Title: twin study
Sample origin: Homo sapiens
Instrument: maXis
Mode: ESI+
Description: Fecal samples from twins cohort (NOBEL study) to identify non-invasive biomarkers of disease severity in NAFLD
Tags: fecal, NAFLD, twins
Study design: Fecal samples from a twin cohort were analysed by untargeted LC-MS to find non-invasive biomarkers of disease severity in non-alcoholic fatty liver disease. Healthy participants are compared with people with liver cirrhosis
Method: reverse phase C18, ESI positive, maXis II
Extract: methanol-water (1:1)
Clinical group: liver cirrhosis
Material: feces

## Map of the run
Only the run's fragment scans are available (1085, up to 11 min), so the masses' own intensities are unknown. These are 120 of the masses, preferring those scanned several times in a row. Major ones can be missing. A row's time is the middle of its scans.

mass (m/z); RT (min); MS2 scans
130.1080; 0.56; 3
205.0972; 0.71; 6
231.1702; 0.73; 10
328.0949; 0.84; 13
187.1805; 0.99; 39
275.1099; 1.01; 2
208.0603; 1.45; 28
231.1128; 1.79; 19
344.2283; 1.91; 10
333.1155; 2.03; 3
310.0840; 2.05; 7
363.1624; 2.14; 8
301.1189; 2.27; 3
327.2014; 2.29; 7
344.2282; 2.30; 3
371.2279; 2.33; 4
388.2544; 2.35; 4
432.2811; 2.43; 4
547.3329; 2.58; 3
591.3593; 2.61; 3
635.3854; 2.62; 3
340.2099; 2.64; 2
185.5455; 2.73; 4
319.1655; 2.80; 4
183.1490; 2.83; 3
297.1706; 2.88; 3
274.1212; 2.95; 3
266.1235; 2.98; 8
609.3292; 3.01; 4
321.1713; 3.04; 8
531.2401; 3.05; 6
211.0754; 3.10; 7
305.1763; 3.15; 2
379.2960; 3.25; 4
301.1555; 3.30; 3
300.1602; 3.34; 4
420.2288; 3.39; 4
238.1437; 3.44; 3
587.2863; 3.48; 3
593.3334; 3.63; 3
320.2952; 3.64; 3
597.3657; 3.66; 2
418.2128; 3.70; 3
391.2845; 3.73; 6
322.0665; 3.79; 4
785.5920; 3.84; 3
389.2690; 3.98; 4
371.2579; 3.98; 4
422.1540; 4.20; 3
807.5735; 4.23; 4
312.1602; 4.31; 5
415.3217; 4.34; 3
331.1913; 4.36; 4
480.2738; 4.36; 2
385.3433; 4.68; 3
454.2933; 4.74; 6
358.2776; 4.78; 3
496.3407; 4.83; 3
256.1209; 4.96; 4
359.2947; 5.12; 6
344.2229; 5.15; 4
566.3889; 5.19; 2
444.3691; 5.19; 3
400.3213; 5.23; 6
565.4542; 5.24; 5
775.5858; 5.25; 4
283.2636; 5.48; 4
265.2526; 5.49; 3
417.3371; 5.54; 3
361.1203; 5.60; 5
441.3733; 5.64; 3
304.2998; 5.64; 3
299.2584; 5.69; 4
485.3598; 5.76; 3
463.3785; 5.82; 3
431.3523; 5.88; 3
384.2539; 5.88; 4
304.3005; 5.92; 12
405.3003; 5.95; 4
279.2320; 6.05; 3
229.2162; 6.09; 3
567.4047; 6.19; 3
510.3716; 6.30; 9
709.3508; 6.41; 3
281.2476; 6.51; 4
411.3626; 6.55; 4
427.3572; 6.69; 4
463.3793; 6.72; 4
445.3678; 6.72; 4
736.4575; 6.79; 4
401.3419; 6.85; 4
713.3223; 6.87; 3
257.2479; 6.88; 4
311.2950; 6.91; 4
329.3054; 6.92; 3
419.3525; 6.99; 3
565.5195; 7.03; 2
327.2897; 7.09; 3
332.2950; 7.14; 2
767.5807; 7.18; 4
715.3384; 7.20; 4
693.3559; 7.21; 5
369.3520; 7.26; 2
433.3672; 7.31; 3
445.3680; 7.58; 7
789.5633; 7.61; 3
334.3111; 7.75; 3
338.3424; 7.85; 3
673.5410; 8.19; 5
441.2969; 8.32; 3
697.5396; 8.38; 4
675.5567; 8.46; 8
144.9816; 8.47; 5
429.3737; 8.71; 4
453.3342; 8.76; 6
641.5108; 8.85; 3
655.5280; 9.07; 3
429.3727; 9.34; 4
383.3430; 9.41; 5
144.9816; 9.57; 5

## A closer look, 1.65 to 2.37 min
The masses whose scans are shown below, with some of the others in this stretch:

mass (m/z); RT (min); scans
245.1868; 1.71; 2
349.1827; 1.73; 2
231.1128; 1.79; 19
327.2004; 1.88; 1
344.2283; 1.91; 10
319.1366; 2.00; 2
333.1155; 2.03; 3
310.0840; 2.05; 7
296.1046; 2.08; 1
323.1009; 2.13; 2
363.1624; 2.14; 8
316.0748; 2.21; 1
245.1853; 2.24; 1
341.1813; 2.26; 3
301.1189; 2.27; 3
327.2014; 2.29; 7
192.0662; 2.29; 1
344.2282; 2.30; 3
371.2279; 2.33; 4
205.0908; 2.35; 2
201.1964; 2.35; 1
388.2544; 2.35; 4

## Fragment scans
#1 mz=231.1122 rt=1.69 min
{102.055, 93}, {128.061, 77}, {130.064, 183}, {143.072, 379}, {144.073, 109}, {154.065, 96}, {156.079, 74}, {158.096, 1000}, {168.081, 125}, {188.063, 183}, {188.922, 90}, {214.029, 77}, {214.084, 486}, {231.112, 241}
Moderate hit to Tetrahydroharman-3-carboxylic acid, c1ccc2c3c([nH]c2c1)C(C)NC(C(=O)O)C3; C13H14N2O2 as [M+H]+. The formula is firmer than the structure. Class: Alkaloids and derivatives / Harmala alkaloids.
Peak assignments:
- m/z 130.064 C9H8N+
- m/z 143.072 C10H9N+•
- m/z 154.065 C11H8N+ (C2H7NO2 lost)
- m/z 158.096 C11H12N+ (C2H3NO2 lost)
- m/z 168.081 C12H10N+ (CH5NO2 lost)
- m/z 214.084 C13H12NO2+ (NH3 lost)
- m/z 231.112 C13H15N2O2+ (precursor)

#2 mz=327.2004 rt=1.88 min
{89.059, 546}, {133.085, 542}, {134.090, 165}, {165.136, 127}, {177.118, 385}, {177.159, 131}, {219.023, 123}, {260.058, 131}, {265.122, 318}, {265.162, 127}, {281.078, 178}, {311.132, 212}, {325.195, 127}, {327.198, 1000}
Tentatively heptaethylene glycol, OCCOCCOCCOCCOCCOCCOCCO (C14H30O8, [M+H]+).

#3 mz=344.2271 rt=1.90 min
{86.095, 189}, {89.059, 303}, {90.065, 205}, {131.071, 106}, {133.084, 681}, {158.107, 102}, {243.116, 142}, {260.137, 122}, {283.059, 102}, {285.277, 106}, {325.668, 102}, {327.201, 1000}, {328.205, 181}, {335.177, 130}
Elutes with scan 2, and the two masses fit one molecule, C14H30O8, as [M+H]+ there and [M+NH4]+ here. Tentatively heptaethylene glycol, OCCOCCOCCOCCOCCOCCOCCO (C14H30O8, [M+NH4]+). Some main peaks are unassigned, so the spectrum may be mixed.

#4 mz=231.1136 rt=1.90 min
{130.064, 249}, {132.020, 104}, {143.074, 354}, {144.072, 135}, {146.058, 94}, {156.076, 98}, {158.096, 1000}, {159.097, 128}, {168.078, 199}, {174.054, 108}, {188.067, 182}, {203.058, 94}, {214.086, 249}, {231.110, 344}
[M+H]+ of C13H14N2O2, probably Tetrahydroharman-3-carboxylic acid, CC1NC(C(=O)O)Cc2c1[nH]c1ccccc21. Estimated probability 0.79. Likely class: Harmala alkaloids. This scan alone may not settle the call.
Peak assignments:
- m/z 130.064 C9H8N+ indolylmethyl (quinolinium)
- m/z 146.058 C9H8NO+ (C4H7NO lost)
- m/z 158.096 C11H12N+ (C2H3NO2 lost)
- m/z 174.054 C10H8NO2+ (C3H7N lost)
- m/z 214.086 C13H12NO2+ (NH3 lost)
- m/z 231.110 C13H15N2O2+ (precursor)
Candidates for C13H14N2O2 [M+H]+, with the chance of each:
- Tetrahydroharman-3-carboxylic acid, CC1NC(C(=O)O)Cc2c1[nH]c1ccccc21 0.79
- something else 0.21

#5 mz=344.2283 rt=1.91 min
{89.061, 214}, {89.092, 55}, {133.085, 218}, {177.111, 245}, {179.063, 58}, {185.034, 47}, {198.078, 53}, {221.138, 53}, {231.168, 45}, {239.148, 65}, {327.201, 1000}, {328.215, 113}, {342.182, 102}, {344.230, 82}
Appears at about the same time as scan 2, and the two masses fit one molecule, C14H30O8, as [M+H]+ there and [M+NH4]+ here. Tentatively heptaethylene glycol, OCCOCCOCCOCCOCCOCCOCCO (C14H30O8, [M+NH4]+). This scan alone may not settle the call. Estimated probability 0.52.
Peak assignments:
- m/z 133.085 C6H13O3+
- m/z 177.111 C8H17O4+
- m/z 239.148 C10H23O6+
- m/z 327.201 C14H31O8+ (NH3 lost)
- m/z 344.230 C14H34NO8+ (precursor)
Candidates for C14H30O8 [M+NH4]+, with the chance of each:
- heptaethylene glycol, OCCOCCOCCOCCOCCOCCOCCO 0.52
- something else 0.48

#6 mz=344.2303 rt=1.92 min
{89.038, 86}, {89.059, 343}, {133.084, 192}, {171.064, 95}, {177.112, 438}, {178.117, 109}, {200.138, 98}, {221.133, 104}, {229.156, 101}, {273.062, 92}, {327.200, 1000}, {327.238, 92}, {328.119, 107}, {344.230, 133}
Comes out with scan 2, and the two masses fit one molecule, C14H30O8, as [M+H]+ there and [M+NH4]+ here. Going by this scan only: Low-mass fragments fit 89.059 C4H9O2+, 89.038 C7H5+. Possible markers: 89.059 (polyethylene glycol unit). Formula: undetermined. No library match.

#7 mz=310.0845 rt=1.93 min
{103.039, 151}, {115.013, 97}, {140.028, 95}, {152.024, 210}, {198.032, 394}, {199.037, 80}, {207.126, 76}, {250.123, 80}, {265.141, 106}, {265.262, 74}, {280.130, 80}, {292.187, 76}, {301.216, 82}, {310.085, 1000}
Low-mass fragments fit 103.039 C4H7O3+. Formula: undetermined. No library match.

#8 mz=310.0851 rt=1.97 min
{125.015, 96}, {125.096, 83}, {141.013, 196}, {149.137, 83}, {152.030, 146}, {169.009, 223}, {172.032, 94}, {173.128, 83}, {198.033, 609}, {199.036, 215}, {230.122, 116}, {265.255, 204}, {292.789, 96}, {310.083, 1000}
Ion formula probably C15H17ClNO4+. This scan alone may not settle the call.

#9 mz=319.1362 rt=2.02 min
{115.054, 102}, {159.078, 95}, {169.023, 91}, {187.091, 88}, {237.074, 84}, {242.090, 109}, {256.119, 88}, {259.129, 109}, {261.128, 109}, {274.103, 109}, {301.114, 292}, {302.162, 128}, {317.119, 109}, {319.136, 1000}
Low-mass fragments fit 169.023 C6H5N2O4+, 115.054 C9H7+. Formula: undetermined. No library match.

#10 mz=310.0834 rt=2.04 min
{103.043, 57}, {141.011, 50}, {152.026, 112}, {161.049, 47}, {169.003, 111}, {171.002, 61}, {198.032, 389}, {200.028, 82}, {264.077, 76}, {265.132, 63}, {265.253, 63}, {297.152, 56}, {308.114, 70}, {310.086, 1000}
Precursor loses CH2O2 to 264.077. Formula: undetermined. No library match.

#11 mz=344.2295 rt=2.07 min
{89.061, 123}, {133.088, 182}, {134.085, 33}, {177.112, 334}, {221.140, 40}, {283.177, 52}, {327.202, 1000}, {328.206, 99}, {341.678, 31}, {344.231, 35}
Appears at about the same time as scan 2, and the two masses fit one molecule, C14H30O8, as [M+H]+ there and [M+NH4]+ here. That would make the ion C14H34NO8+.

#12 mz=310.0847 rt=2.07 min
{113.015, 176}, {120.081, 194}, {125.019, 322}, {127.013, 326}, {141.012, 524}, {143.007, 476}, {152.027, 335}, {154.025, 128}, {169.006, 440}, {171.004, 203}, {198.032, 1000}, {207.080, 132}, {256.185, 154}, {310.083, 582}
The ion is C15H17ClNO4+. This scan alone may not settle the call.

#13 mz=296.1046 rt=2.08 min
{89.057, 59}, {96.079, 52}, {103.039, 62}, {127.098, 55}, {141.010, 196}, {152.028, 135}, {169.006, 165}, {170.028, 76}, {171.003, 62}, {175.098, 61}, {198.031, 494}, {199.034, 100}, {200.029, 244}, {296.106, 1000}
Low-mass fragments fit 103.039 C4H7O3+. Formula: undetermined. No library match.

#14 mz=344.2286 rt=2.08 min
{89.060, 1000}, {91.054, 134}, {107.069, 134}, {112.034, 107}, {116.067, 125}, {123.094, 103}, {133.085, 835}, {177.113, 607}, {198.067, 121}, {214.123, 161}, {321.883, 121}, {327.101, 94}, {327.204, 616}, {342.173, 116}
This mass peaks at the same time as that of scan 2, and together they fit one molecule, C14H30O8, as [M+H]+ there and [M+NH4]+ here. The ion is then C14H34NO8+.
Peak assignments:
- m/z 89.060 C4H9O2+
- m/z 91.054 C7H7+
- m/z 133.085 C6H13O3+
- m/z 177.113 C11H15NO+•

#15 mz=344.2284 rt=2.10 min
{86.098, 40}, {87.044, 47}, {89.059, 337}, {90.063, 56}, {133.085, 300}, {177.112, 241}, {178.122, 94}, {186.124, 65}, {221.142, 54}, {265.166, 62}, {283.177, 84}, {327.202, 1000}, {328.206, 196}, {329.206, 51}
This mass peaks at the same time as that of scan 2, and together they fit one molecule, C14H30O8, as [M+H]+ there and [M+NH4]+ here. That would make the ion C14H34NO8+.

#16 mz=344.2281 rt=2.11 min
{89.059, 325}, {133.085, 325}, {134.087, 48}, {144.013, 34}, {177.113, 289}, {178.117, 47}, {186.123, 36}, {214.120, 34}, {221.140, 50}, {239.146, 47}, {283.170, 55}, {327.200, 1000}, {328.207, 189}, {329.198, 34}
This mass peaks at the same time as that of scan 2, and together they fit one molecule, C14H30O8, as [M+H]+ there and [M+NH4]+ here. [M+NH4]+ of C14H30O8, probably heptaethylene glycol, OCCOCCOCCOCCOCCOCCOCCO. Estimated probability 0.89. Likely class: Organooxygen compounds. This scan alone may not settle the call.
Peak assignments:
- m/z 89.059 C4H9O2+ (piece *CCOCCO)
- m/z 133.085 C6H13O3+ (piece *CCOCCOCCO)
- m/z 327.200 C14H31O8+ (NH3 lost)
Candidates for C14H30O8 [M+NH4]+, with the chance of each:
- heptaethylene glycol, OCCOCCOCCOCCOCCOCCOCCO 0.89
- something else 0.11

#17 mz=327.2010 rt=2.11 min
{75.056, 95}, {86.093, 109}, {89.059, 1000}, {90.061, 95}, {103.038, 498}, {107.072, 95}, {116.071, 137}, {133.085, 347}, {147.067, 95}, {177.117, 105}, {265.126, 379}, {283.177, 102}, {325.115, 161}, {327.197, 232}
Tentatively heptaethylene glycol, OCCOCCOCCOCCOCCOCCOCCO (C14H30O8, [M+H]+). Estimated probability 0.56. Likely class: Organooxygen compounds.
Peak assignments:
- m/z 89.059 C4H9O2+
- m/z 103.038 C4H7O3+
- m/z 133.085 C6H13O3+
- m/z 265.126 C11H21O7+
- m/z 327.197 C14H31O8+ (precursor)
Candidates for C14H30O8 [M+H]+, with the chance of each:
- heptaethylene glycol, OCCOCCOCCOCCOCCOCCOCCO 0.56
- something else 0.44

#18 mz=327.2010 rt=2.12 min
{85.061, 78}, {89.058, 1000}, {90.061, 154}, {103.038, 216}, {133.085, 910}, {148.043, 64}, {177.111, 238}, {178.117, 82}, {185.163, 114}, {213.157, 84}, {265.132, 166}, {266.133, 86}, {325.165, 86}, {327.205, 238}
C14H30O8, seen as [M+H]+; assigned to heptaethylene glycol, OCCOCCOCCOCCOCCOCCOCCO. Estimated probability 1.00. Likely class: Organooxygen compounds.
Peak assignments:
- m/z 89.058 C4H9O2+ (piece *CCOCCO)
- m/z 103.038 C4H7O3+
- m/z 133.085 C6H13O3+ (piece *CCOCCOCCO)
- m/z 177.111 C8H17O4+ (piece *CCOCCOCCOCCO)
Candidates for C14H30O8 [M+H]+, with the chance of each:
- heptaethylene glycol, OCCOCCOCCOCCOCCOCCOCCO 1.00
- something else 0.00

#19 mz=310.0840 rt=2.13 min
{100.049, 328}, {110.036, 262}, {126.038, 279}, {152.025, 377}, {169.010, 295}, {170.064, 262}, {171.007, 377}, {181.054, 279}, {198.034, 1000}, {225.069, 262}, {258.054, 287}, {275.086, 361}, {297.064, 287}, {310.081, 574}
The ion is C15H17ClNO4+. This scan alone may not settle the call.

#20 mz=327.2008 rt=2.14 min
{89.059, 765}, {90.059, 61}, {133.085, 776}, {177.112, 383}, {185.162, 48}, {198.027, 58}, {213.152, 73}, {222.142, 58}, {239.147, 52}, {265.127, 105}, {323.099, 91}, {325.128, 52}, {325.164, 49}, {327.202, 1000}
C14H30O8, seen as [M+H]+; assigned to heptaethylene glycol, OCCOCCOCCOCCOCCOCCOCCO. Estimated probability 0.93. Likely class: Organooxygen compounds. This scan alone may not settle the call.
Peak assignments:
- m/z 89.059 C4H9O2+ (piece *CCOCCO)
- m/z 133.085 C6H13O3+ (piece *CCOCCOCCO)
- m/z 239.147 C10H23O6+ (piece *OCCOCCOCCOCCOCCO)
- m/z 265.127 C11H21O7+
- m/z 327.202 C14H31O8+ (precursor)
Candidates for C14H30O8 [M+H]+, with the chance of each:
- heptaethylene glycol, OCCOCCOCCOCCOCCOCCOCCO 0.93
- something else 0.07

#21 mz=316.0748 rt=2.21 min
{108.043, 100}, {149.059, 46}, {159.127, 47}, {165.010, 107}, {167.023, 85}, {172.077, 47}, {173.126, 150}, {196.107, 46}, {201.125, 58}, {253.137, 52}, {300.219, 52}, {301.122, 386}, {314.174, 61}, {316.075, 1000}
Formula: undetermined. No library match.

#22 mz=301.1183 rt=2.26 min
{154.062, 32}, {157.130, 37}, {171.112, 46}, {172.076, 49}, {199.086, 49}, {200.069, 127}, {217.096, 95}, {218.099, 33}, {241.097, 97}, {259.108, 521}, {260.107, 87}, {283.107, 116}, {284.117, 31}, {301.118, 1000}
The ion is C16H17N2O4+. This scan alone may not settle the call.

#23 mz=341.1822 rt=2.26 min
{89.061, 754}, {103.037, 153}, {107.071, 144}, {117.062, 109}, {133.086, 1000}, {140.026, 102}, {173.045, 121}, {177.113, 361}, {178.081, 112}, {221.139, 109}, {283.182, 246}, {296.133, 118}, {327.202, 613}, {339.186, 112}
Low-mass fragments fit 133.086 C6H13O3+. Possible markers: 133.086 (polyethylene glycol unit). Formula: undetermined. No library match.

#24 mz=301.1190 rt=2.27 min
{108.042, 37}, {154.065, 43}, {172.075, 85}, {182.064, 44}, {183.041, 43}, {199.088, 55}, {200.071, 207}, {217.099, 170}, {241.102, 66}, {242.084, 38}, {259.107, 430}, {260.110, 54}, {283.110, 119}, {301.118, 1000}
The ion is C16H17N2O4+. This scan alone may not settle the call.

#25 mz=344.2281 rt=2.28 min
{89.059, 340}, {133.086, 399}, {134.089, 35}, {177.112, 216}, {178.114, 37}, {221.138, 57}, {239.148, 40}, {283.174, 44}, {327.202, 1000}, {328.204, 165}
Appears at about the same time as scan 18, and together they fit one molecule, C14H30O8, as [M+H]+ there and [M+NH4]+ here. So this ion is probably C14H34NO8+.

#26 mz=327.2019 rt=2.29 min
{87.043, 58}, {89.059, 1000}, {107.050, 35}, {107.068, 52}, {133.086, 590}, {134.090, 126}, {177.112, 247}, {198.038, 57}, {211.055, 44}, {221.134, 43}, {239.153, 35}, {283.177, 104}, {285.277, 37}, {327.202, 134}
Ion formula probably C14H31O8+. This scan alone may not settle the call.

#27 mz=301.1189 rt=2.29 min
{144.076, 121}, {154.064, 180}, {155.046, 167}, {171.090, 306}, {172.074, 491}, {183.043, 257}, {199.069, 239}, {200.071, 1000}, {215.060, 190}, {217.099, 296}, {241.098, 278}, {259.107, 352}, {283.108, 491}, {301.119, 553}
Precursor loses C2H2O to 259.107. Low-mass fragments fit 171.090 C11H11N2+. Formula: undetermined. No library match.

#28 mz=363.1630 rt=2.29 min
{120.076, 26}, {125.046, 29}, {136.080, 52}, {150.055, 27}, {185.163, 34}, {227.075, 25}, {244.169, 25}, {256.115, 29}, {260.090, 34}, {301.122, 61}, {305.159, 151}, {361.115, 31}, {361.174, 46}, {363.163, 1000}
Formula: undetermined. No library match.

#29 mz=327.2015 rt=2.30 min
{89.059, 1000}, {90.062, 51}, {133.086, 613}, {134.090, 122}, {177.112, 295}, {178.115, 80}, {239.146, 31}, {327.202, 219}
Tentatively heptaethylene glycol, OCCOCCOCCOCCOCCOCCOCCO (C14H30O8, [M+H]+). This scan alone may not settle the call. Estimated probability 0.52.
Peak assignments:
- m/z 89.059 C4H9O2+
- m/z 133.086 C6H13O3+
- m/z 177.112 C8H17O4+
- m/z 327.202 C14H31O8+ (precursor)
Candidates for C14H30O8 [M+H]+, with the chance of each:
- heptaethylene glycol, OCCOCCOCCOCCOCCOCCOCCO 0.52
- something else 0.48

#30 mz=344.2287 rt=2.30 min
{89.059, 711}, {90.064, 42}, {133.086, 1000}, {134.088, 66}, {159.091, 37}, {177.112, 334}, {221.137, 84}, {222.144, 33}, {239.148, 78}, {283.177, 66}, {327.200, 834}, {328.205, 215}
Elutes with scan 18, and the two masses fit one molecule, C14H30O8, as [M+H]+ there and [M+NH4]+ here. C14H30O8, seen as [M+NH4]+; assigned to heptaethylene glycol, OCCOCCOCCOCCOCCOCCOCCO. Estimated probability 0.94. Likely class: Organooxygen compounds.
Peak assignments:
- m/z 89.059 C4H9O2+ (piece *CCOCCO)
- m/z 133.086 C6H13O3+ (piece *CCOCCOCCO)
- m/z 177.112 C8H17O4+ (piece *CCOCCOCCOCCO)
- m/z 239.148 C10H23O6+ (piece *OCCOCCOCCOCCOCCO)
- m/z 327.200 C14H31O8+ (NH3 lost)
Candidates for C14H30O8 [M+NH4]+, with the chance of each:
- heptaethylene glycol, OCCOCCOCCOCCOCCOCCOCCO 0.94
- something else 0.06

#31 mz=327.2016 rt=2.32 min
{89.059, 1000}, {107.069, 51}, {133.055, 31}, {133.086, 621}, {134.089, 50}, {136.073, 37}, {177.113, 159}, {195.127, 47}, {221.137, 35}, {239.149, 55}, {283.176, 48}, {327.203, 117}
Tentatively heptaethylene glycol, OCCOCCOCCOCCOCCOCCOCCO (C14H30O8, [M+H]+). This scan alone may not settle the call. Estimated probability 0.52.
Peak assignments:
- m/z 89.059 C4H9O2+
- m/z 107.069 C4H11O3+
- m/z 133.086 C6H13O3+
- m/z 327.203 C14H31O8+ (precursor)
Candidates for C14H30O8 [M+H]+, with the chance of each:
- heptaethylene glycol, OCCOCCOCCOCCOCCOCCOCCO 0.52
- something else 0.48

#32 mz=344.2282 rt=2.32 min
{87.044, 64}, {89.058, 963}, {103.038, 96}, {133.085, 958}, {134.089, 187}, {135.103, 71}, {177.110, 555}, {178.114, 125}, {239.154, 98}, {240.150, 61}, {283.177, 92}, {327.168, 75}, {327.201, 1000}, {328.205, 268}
Appears at about the same time as scan 18, and together they fit one molecule, C14H30O8, as [M+H]+ there and [M+NH4]+ here. C14H30O8, seen as [M+NH4]+; assigned to heptaethylene glycol, OCCOCCOCCOCCOCCOCCOCCO. Estimated probability 0.91. Likely class: Organooxygen compounds.
Peak assignments:
- m/z 87.044 C4H7O2+
- m/z 89.058 C4H9O2+ (piece *CCOCCO)
- m/z 103.038 C4H7O3+
- m/z 133.085 C6H13O3+ (piece *CCOCCOCCO)
- m/z 177.110 C8H17O4+ (piece *CCOCCOCCOCCO)
- m/z 327.201 C14H31O8+ (NH3 lost)
Candidates for C14H30O8 [M+NH4]+, with the chance of each:
- heptaethylene glycol, OCCOCCOCCOCCOCCOCCOCCO 0.91
- something else 0.09

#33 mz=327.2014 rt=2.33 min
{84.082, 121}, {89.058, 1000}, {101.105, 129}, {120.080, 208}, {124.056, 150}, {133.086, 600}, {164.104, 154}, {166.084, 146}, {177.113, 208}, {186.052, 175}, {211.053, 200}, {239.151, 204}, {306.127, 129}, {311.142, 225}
Low-mass fragments fit 133.086 C6H13O3+, 120.080 C8H10N+. Possible markers: 133.086 (polyethylene glycol unit), 120.080 (phenylalanine immonium). Formula: undetermined. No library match.

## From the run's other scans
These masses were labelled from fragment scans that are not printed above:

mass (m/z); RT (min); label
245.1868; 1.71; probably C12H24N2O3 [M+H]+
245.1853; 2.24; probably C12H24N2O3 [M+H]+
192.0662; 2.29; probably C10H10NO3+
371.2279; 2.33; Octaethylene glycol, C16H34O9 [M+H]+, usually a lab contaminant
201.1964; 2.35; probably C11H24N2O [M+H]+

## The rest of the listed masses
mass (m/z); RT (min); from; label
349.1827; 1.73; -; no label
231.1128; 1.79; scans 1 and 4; likely Tetrahydroharman-3-carboxylic acid, C13H14N2O2 [M+H]+
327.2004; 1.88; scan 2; tentatively heptaethylene glycol, C14H30O8 [M+H]+, usually a lab contaminant
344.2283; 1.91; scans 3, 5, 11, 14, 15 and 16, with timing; probably [M+NH4]+ of the molecule that gives 327.2004 (tentatively heptaethylene glycol), usually a lab contaminant
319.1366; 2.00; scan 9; no label
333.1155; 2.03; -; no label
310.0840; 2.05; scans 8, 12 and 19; tentatively C15H17ClNO4+
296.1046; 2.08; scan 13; no label
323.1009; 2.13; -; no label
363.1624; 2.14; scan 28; no label
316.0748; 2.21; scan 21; no label
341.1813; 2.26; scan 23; no label
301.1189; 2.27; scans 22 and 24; probably C16H17N2O4+
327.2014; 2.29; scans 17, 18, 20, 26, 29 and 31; heptaethylene glycol, C14H30O8 [M+H]+, usually a lab contaminant
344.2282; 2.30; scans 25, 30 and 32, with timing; probably [M+NH4]+ of the molecule that gives 327.2014 (heptaethylene glycol), usually a lab contaminant
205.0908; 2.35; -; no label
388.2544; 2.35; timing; probably [M+NH4]+ of the molecule that gives 371.2279 (Octaethylene glycol), usually a lab contaminant

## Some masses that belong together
- At 1.88 min, 2 masses probably come from one molecule, tentatively heptaethylene glycol (C14H30O8), usually a lab contaminant: 327.2004 [M+H]+ and 344.2283 [M+NH4]+.
- At 2.29 min, 2 masses probably come from one molecule, heptaethylene glycol (C14H30O8), usually a lab contaminant: 327.2014 [M+H]+ and 344.2282 [M+NH4]+.
- At 2.33 min, 2 masses probably come from one molecule, Octaethylene glycol (C16H34O9), usually a lab contaminant: 371.2279 [M+H]+ and 388.2544 [M+NH4]+.